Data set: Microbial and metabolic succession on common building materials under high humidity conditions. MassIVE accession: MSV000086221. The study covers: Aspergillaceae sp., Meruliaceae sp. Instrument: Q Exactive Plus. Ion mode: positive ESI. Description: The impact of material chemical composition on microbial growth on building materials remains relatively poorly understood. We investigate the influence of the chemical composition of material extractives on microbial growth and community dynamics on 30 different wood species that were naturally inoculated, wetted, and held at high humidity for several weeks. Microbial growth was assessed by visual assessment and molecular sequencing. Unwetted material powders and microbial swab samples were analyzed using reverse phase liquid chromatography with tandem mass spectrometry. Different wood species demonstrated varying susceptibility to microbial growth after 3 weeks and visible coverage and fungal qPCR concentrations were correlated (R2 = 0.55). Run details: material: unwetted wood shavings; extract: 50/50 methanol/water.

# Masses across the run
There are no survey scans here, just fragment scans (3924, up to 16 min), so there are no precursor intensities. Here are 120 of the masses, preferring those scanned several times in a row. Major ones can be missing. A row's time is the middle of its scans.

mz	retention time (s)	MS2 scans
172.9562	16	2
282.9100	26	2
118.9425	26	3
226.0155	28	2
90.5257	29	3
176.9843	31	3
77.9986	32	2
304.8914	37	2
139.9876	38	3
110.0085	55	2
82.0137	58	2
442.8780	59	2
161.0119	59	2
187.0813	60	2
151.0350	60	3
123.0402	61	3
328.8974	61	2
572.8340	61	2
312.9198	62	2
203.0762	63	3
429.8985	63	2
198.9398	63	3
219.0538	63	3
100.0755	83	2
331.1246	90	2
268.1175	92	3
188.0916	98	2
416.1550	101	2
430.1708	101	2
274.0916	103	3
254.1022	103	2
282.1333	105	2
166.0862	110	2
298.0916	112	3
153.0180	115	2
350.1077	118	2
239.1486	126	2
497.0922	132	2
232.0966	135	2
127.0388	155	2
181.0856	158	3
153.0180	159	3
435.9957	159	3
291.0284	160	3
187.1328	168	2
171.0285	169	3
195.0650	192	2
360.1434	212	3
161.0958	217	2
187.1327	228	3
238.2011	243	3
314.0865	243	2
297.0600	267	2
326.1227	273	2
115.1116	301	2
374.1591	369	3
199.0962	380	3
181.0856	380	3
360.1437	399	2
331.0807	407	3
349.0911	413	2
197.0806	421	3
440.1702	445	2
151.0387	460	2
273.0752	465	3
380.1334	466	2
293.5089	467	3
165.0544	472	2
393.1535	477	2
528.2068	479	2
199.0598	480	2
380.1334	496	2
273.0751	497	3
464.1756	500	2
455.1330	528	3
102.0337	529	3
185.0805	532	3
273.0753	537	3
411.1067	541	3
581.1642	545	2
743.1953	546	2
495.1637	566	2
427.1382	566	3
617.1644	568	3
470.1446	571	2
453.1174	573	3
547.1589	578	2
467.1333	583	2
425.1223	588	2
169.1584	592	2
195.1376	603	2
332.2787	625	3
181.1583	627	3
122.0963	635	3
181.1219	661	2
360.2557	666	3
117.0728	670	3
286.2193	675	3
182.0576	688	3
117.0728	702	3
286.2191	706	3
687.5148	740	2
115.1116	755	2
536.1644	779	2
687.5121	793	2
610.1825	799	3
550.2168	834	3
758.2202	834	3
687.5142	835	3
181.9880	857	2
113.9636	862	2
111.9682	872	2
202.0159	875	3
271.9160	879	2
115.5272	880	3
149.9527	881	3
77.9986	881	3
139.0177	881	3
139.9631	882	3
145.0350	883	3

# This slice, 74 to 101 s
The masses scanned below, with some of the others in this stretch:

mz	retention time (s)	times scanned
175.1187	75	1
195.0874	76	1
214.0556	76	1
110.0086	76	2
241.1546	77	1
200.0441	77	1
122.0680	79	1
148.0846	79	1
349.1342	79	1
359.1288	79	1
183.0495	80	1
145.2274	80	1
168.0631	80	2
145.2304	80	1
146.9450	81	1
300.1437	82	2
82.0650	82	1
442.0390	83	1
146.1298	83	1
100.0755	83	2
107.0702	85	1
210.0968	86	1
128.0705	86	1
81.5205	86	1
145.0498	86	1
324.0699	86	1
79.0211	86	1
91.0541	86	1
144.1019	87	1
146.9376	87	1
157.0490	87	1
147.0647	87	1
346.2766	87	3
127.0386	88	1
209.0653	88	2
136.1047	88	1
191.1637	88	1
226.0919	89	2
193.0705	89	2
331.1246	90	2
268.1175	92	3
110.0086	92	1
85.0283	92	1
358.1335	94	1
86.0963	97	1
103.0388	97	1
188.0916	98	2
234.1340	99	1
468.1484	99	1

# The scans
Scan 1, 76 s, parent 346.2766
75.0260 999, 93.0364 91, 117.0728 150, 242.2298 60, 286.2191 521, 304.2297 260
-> Precursor loses C3H6 to 304.2297. Formula candidates: C19H40NO2S+, score 0.76. The first would be C19H39NO2S as [M+H]+. If C19H40NO2S+: peaks explained: 304.2297 C16H34NO2S+, 286.2191 C16H32NOS+, 117.0728 C6H13S+, 93.0364 C3H9OS+, 75.0260 C3H7S+.

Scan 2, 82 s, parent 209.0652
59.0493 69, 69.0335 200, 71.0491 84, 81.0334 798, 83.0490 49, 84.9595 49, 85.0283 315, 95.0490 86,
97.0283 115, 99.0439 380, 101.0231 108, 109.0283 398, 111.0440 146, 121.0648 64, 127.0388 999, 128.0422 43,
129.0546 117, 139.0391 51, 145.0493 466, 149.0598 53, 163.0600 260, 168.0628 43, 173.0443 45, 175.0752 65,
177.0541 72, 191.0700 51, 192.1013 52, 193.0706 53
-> Ion formula C7H13O7+; adduct and structure open. Confidence 1.00.
Annotated peaks: 59.0493: C3H7O+ | 69.0335: C4H5O+ | 71.0491: C4H7O+ | 81.0334: C5H5O+ | 83.0490: C5H7O+ | 85.0283: C4H5O2+ | 95.0490: C6H7O+ | 97.0283: C5H5O2+ | 99.0439: C5H7O2+ | 101.0231: C4H5O3+ | 109.0283: C6H5O2+ | 111.0440: C6H7O2+ | 127.0388: C6H7O3+ | 129.0546: C6H9O3+ (CH4O4 lost) | 145.0493: C6H9O4+ (CH2O2 + H2O lost) | 163.0600: C6H11O5+ (CH2O2 lost) | 173.0443: C7H9O5+ (2 H2O lost)

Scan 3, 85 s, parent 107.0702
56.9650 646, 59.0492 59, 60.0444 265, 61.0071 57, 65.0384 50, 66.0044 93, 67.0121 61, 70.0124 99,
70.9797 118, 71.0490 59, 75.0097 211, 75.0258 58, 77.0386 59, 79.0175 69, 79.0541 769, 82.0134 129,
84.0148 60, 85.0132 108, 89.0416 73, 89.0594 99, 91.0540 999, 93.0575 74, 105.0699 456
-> Ion formula C4H11O3+; adduct and structure open. Much of the strong signal is not assigned to this ion.

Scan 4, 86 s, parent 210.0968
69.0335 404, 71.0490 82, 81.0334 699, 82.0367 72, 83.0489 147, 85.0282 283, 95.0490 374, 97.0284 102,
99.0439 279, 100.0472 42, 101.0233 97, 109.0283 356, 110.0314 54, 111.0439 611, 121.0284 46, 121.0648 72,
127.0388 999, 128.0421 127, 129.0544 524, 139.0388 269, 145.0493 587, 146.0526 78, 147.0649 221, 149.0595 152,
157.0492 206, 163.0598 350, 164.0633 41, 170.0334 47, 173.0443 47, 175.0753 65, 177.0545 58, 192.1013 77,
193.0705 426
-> C7H16NO6+; most likely C7H12O6 as [M+NH4]+. No structure assigned. Confidence 1.00.
Annotated peaks: 69.0335: C4H5O+ | 71.0490: C4H7O+ | 81.0334: C5H5O+ | 83.0489: C5H7O+ | 85.0282: C4H5O2+ | 95.0490: C6H7O+ | 97.0284: C5H5O2+ | 99.0439: C5H7O2+ | 101.0233: C4H5O3+ | 109.0283: C6H5O2+ | 111.0439: C6H7O2+ | 121.0284: C7H5O2+ | 127.0388: C6H7O3+ | 129.0544: C6H9O3+ | 139.0388: C7H7O3+ | 145.0493: C6H9O4+ | 147.0649: C6H11O4+ (CH5NO2 lost) | 157.0492: C7H9O4+ (2 H2O + NH3 lost) | 163.0598: C6H11O5+ (CH5NO lost) | 193.0705: C7H13O6+ (NH3 lost)
Candidates for C7H12O6 [M+NH4]+, with the chance of each: Quinic acid, O=C(O)C1(O)CC(O)C(O)C(O)C1, p=0.44 | 4,5-dihydroxy-6-(hydroxymethyl)oxane-2-carboxylic acid, O=C(O)C1CC(O)C(O)C(CO)O1, p=0.06 | 5-(hydroxymethyl)-6,8-dioxabicyclo[3.2.1]octane-2,3,4-triol, OCC12OCC(O1)C(O)C(O)C2O, p=0.06 | 4,5-dihydroxy-3-(hydroxymethyl)oxane-3-carboxylic acid, O=C(O)C1(CO)COCC(O)C1O, p=0.05 | 3a,4,5,6,7,7a-hexahydro-1,3-benzodioxole-4,5,6,7-tetrol, OC1C(O)C(O)C2OCOC2C1O, p=0.04 | none of these, p=0.35

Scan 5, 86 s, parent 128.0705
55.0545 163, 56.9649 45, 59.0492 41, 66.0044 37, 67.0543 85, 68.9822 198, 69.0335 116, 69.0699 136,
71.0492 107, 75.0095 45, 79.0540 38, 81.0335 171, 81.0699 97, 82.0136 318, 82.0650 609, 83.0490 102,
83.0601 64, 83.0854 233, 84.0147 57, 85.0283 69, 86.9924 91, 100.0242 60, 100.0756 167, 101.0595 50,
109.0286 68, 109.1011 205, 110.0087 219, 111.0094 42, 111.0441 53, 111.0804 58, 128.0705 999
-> Ion formula C6H10NO2+; adduct and structure open. Confidence 1.00.
Annotated peaks: 55.0545: C4H7+ (C2H3NO2 lost) | 59.0492: C3H7O+ (C3H3NO lost) | 67.0543: C5H7+ (CH3NO2 lost) | 69.0335: C4H5O+ (C2H5NO lost) | 69.0699: C5H9+ (CHNO2 lost) | 71.0492: C4H7O+ (C2H3NO lost) | 81.0335: C5H5O+ (CH5NO lost) | 82.0650: C5H8N+ (CH2O2 lost) | 83.0490: C5H7O+ (CH3NO lost) | 85.0283: C4H5O2+ (C2H5N lost) | 100.0756: C5H10NO+ (CO lost) | 101.0595: C5H9O2+ (HCN lost) | 111.0441: C6H7O2+ (NH3 lost) | 128.0705: precursor

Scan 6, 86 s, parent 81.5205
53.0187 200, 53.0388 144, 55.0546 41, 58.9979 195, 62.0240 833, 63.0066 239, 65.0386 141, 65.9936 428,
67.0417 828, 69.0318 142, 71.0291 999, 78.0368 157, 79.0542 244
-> No annotation.

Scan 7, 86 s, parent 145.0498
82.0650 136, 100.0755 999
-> Ion formula probably C6H9O4+. A better scan would help confirm this. Much of the strong signal is not assigned to this ion.

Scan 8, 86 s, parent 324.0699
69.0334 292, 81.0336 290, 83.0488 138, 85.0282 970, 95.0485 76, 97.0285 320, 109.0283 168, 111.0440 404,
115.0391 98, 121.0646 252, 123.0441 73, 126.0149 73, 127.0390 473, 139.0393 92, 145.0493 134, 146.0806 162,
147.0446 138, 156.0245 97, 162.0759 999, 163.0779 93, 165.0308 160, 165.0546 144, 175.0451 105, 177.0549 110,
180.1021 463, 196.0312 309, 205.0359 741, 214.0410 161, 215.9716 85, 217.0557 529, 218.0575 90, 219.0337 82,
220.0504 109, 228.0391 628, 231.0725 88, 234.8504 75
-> Low-mass fragments fit 162.0759 C6H12NO4+, 146.0806 C6H12NO3+, 139.0393 C7H7O3+, 127.0390 C6H7O3+, 123.0441 C7H7O2+, 121.0646 C8H9O+, 115.0391 C5H7O3+, 111.0440 C6H7O2+, 109.0283 C6H5O2+, 97.0285 C5H5O2+, 85.0282 C4H5O2+, 83.0488 C5H7O+, 81.0336 C5H5O+, 69.0334 C4H5O+. Formula candidates: C12H15NNaO8+, score 0.08.

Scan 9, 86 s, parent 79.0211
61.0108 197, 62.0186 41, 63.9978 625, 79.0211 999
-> Dimethyl sulfoxide, C[S+](C)[O-]; C2H6OS, [M+H]+. No standard was run. Confidence 0.90.
Annotated peaks: 61.0108: C2H5S+ (H2O lost) | 79.0211: precursor
Candidates for C2H6OS [M+H]+, with the chance of each: Dimethyl sulfoxide, C[S+](C)[O-], p=0.90 | none of these, p=0.10

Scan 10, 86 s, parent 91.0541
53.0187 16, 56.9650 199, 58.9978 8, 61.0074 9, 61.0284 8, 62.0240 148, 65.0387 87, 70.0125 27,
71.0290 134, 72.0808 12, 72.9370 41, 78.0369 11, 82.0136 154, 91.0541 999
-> Ion formula probably C7H7+. The call may need more than this one scan.

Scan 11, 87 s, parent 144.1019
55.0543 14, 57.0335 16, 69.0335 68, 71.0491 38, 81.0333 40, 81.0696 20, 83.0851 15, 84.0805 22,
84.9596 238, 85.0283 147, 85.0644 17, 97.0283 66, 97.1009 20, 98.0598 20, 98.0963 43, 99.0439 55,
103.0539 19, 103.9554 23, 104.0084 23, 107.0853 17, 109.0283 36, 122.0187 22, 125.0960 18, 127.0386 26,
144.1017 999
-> Ion formula C7H14NO2+; adduct and structure open. Confidence 0.95.
Annotated peaks: 55.0543: C4H7+ (C3H7NO2 lost) | 57.0335: C3H5O+ (C4H9NO lost) | 69.0335: C4H5O+ (C3H9NO lost) | 71.0491: C4H7O+ (C3H7NO lost) | 81.0333: C5H5O+ | 81.0696: C6H9+ (CH5NO2 lost) | 83.0851: C6H11+ (CH3NO2 lost) | 84.0805: C5H10N+ (C2H4O2 lost) | 85.0283: C4H5O2+ (C3H9N lost) | 85.0644: C5H9O+ (C2H5NO lost) | 98.0598: C5H8NO+ (C2H6O lost) | 98.0963: C6H12N+ (CH2O2 lost) | 99.0439: C5H7O2+ (C2H7N lost) | 144.1017: precursor

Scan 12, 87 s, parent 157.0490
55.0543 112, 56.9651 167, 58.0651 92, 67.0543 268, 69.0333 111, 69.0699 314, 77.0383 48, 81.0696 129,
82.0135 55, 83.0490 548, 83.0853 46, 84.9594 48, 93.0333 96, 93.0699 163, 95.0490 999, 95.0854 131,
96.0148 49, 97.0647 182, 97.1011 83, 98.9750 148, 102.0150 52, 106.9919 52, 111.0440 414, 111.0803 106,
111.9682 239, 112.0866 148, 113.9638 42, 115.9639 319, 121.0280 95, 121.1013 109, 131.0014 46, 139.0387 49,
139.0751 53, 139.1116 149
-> Ion formula C7H9O4+; adduct and structure open. Possibly formed in the source. Confidence 1.00.
Annotated peaks: 55.0543: C4H7+ | 67.0543: C5H7+ (C2H2O4 lost) | 69.0333: C4H5O+ (C3H4O3 lost) | 69.0699: C5H9+ (C2O4 lost) | 77.0383: C6H5+ (CH4O4 lost) | 83.0490: C5H7O+ (C2H2O3 lost) | 93.0333: C6H5O+ (CH2O2 + H2O lost) | 95.0490: C6H7O+ (CH2O3 lost) | 111.0440: C6H7O2+ (CH2O2 lost) | 121.0280: C7H5O2+ (2 H2O lost) | 139.0387: C7H7O3+ (H2O lost)

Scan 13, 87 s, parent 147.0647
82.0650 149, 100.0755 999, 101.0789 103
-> Ion formula C6H11O4+; adduct and structure open. Much of the strong signal is not assigned to this ion.

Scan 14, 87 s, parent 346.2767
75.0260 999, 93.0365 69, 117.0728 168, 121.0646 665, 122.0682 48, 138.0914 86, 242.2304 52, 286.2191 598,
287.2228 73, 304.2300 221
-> Precursor loses C3H6 to 304.2300. Formula candidates: C19H40NO2S+, score 0.65. The first would be C19H39NO2S as [M+H]+. If C19H40NO2S+: fragments: 304.2300 C16H34NO2S+, 286.2191 C16H32NOS+, 138.0914 C8H12NO+, 121.0646 C8H9O+, 117.0728 C6H13S+, 93.0365 C3H9OS+, 75.0260 C3H7S+.

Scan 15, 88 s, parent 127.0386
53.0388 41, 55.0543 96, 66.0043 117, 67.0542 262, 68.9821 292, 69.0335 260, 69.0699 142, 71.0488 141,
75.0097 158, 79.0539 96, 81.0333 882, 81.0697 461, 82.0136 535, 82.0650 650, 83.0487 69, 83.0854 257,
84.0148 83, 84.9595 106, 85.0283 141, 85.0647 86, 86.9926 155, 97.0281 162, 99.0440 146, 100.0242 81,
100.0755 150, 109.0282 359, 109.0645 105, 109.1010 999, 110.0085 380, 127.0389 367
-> Ion formula probably C6H7O3+. Much of the strong signal is not assigned to this ion.

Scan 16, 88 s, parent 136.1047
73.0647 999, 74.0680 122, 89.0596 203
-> [M+H]+ of C6H14O3, probably 2-(2-Ethoxyethoxy)ethanol, CCOCCOCCO. Confidence 0.76. Class: Organooxygen compounds. What was isolated is the M+1 isotope of that ion.

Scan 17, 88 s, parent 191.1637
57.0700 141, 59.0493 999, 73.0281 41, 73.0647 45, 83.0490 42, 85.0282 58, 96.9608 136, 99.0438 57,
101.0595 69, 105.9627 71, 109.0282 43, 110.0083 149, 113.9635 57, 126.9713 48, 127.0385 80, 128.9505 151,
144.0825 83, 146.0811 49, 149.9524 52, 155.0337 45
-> C10H23O3+; most likely C10H22O3 as [M+H]+. No structure assigned. Confidence 0.92. Class: Organooxygen compounds. A better scan would help confirm this.
Annotated peaks: 57.0700: C4H9+ | 59.0493: C3H7O+ | 73.0281: C3H5O2+ | 73.0647: C4H9O+ | 83.0490: C5H7O+ | 101.0595: C5H9O2+
Candidates for C10H22O3 [M+H]+, with the chance of each: 1-(1-butoxypropan-2-yloxy)propan-2-ol, CCCCOCC(C)OCC(C)O, p=0.09 | 3-(3-butoxypropoxy)propan-1-ol, CCCCOCCCOCCCO (in silico), p=0.09 | 2-(2-butoxypropoxy)propan-1-ol, CCCCOC(C)COC(C)CO, p=0.03 | none of these, p=0.79

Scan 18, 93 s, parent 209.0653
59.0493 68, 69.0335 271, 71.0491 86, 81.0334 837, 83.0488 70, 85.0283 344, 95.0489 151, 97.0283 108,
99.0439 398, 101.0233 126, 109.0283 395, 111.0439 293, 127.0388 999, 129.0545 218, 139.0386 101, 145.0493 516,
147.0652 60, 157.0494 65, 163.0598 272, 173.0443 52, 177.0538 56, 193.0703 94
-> C7H13O7+; most likely C7H12O7 as [M+H]+. No structure assigned. Confidence 0.99.
Annotated peaks: 59.0493: C3H7O+ | 69.0335: C4H5O+ | 71.0491: C4H7O+ | 81.0334: C5H5O+ | 83.0488: C5H7O+ | 85.0283: C4H5O2+ | 95.0489: C6H7O+ | 97.0283: C5H5O2+ | 99.0439: C5H7O2+ | 101.0233: C4H5O3+ | 109.0283: C6H5O2+ | 111.0439: C6H7O2+ | 127.0388: C6H7O3+ | 129.0545: C6H9O3+ (CH4O4 lost) | 145.0493: C6H9O4+ (CH2O2 + H2O lost) | 147.0652: C6H11O4+ (CH2O3 lost) | 163.0598: C6H11O5+ (CH2O2 lost) | 173.0443: C7H9O5+ (2 H2O lost)
Candidates for C7H12O7 [M+H]+, with the chance of each: (2,3,4,5,6-pentahydroxycyclohexyl) formate, O=COC1C(O)C(O)C(O)C(O)C1O, p=0.20 | none of these, p=0.80

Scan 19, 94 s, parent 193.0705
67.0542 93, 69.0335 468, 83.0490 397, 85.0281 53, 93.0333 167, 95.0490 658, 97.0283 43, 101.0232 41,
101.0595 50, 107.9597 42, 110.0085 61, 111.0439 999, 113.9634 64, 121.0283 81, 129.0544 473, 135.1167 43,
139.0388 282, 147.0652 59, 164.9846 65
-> Elutes with scan 4, and together they fit one molecule, C7H12O6, as [M+NH4]+ there and [M+H]+ here. Quinic acid, C7H12O6, [M+H]+, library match (level 2). SMILES O=C(O)C1(O)CC(O)C(O)C(O)C1 No standard was run, so an isomer is possible. (Organic oxygen compounds / Organooxygen compounds).
Annotated peaks: 67.0542: C5H7+ | 69.0335: C4H5O+ | 83.0490: C5H7O+ | 85.0281: C4H5O2+ | 93.0333: C6H5O+ | 95.0490: C6H7O+ | 97.0283: C5H5O2+ | 101.0595: C5H9O2+ (C2H4O4 lost) | 111.0439: C6H7O2+ | 121.0283: C7H5O2+ | 129.0544: C6H9O3+ (CH2O2 + H2O lost) | 139.0388: C7H7O3+ (3 H2O lost) | 147.0652: C6H11O4+ (CH2O2 lost)

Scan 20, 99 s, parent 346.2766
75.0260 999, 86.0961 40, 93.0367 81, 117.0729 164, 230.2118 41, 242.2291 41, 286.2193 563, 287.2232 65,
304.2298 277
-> Precursor loses C3H6 to 304.2298. Formula candidates: C19H40NO2S+, score 0.20.

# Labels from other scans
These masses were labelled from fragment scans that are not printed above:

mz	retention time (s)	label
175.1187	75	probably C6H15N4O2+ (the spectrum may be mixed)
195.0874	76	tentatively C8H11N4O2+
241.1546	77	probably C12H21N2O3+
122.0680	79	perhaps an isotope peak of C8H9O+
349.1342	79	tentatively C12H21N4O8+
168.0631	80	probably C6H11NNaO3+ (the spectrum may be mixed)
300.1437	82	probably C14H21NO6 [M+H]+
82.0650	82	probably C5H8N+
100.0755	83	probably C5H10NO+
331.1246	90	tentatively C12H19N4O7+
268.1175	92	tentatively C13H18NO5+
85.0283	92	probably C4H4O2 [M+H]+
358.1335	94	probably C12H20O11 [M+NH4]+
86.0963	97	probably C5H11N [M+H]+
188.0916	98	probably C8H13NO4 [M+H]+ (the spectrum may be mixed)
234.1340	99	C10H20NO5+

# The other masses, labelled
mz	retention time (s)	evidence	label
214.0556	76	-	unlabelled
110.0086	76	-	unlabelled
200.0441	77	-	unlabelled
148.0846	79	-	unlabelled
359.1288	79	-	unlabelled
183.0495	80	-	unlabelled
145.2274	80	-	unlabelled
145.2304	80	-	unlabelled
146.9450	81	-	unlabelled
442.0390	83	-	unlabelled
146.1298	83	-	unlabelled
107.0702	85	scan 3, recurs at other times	probably C4H11O3+ (the spectrum may be mixed) (perhaps background, or a peak's tail)
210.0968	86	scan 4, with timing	probably [M+NH4]+ of the molecule that gives 193.0705 (putatively Quinic acid)
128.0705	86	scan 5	C6H10NO2+
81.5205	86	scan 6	unlabelled
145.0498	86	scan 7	tentatively C6H9O4+ (the spectrum may be mixed)
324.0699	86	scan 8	unlabelled
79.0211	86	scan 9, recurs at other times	Dimethyl sulfoxide, C2H6OS [M+H]+, usually a lab contaminant (perhaps background, or a peak's tail)
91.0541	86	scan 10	tentatively C7H7+
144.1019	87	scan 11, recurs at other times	C7H14NO2+ (perhaps background, or a peak's tail)
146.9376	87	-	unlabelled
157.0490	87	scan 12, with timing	probably [M+H-2H2O]+ of the molecule that gives 193.0705 (putatively Quinic acid)
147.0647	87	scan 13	probably C6H11O4+ (the spectrum may be mixed)
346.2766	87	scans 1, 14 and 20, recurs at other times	unlabelled (perhaps background, or a peak's tail)
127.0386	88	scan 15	tentatively C6H7O3+ (the spectrum may be mixed)
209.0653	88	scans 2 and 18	probably C7H12O7 [M+H]+
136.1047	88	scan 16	perhaps an isotope peak of C6H15O3+
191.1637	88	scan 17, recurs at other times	probably C10H22O3 [M+H]+ (perhaps background, or a peak's tail)
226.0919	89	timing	probably [M+NH4]+ of the molecule that gives 209.0653 (C7H12O7)
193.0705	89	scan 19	putatively Quinic acid, C7H12O6 [M+H]+
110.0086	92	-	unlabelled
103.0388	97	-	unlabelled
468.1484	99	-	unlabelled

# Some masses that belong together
- At 88 s, 2 masses probably come from one molecule, C7H12O7: 209.0653 [M+H]+ and 226.0919 [M+NH4]+.
- At 89 s, 3 masses probably come from one molecule, putatively Quinic acid (C7H12O6): 193.0705 [M+H]+, 210.0968 [M+NH4]+ and 157.0490 [M+H-2H2O]+.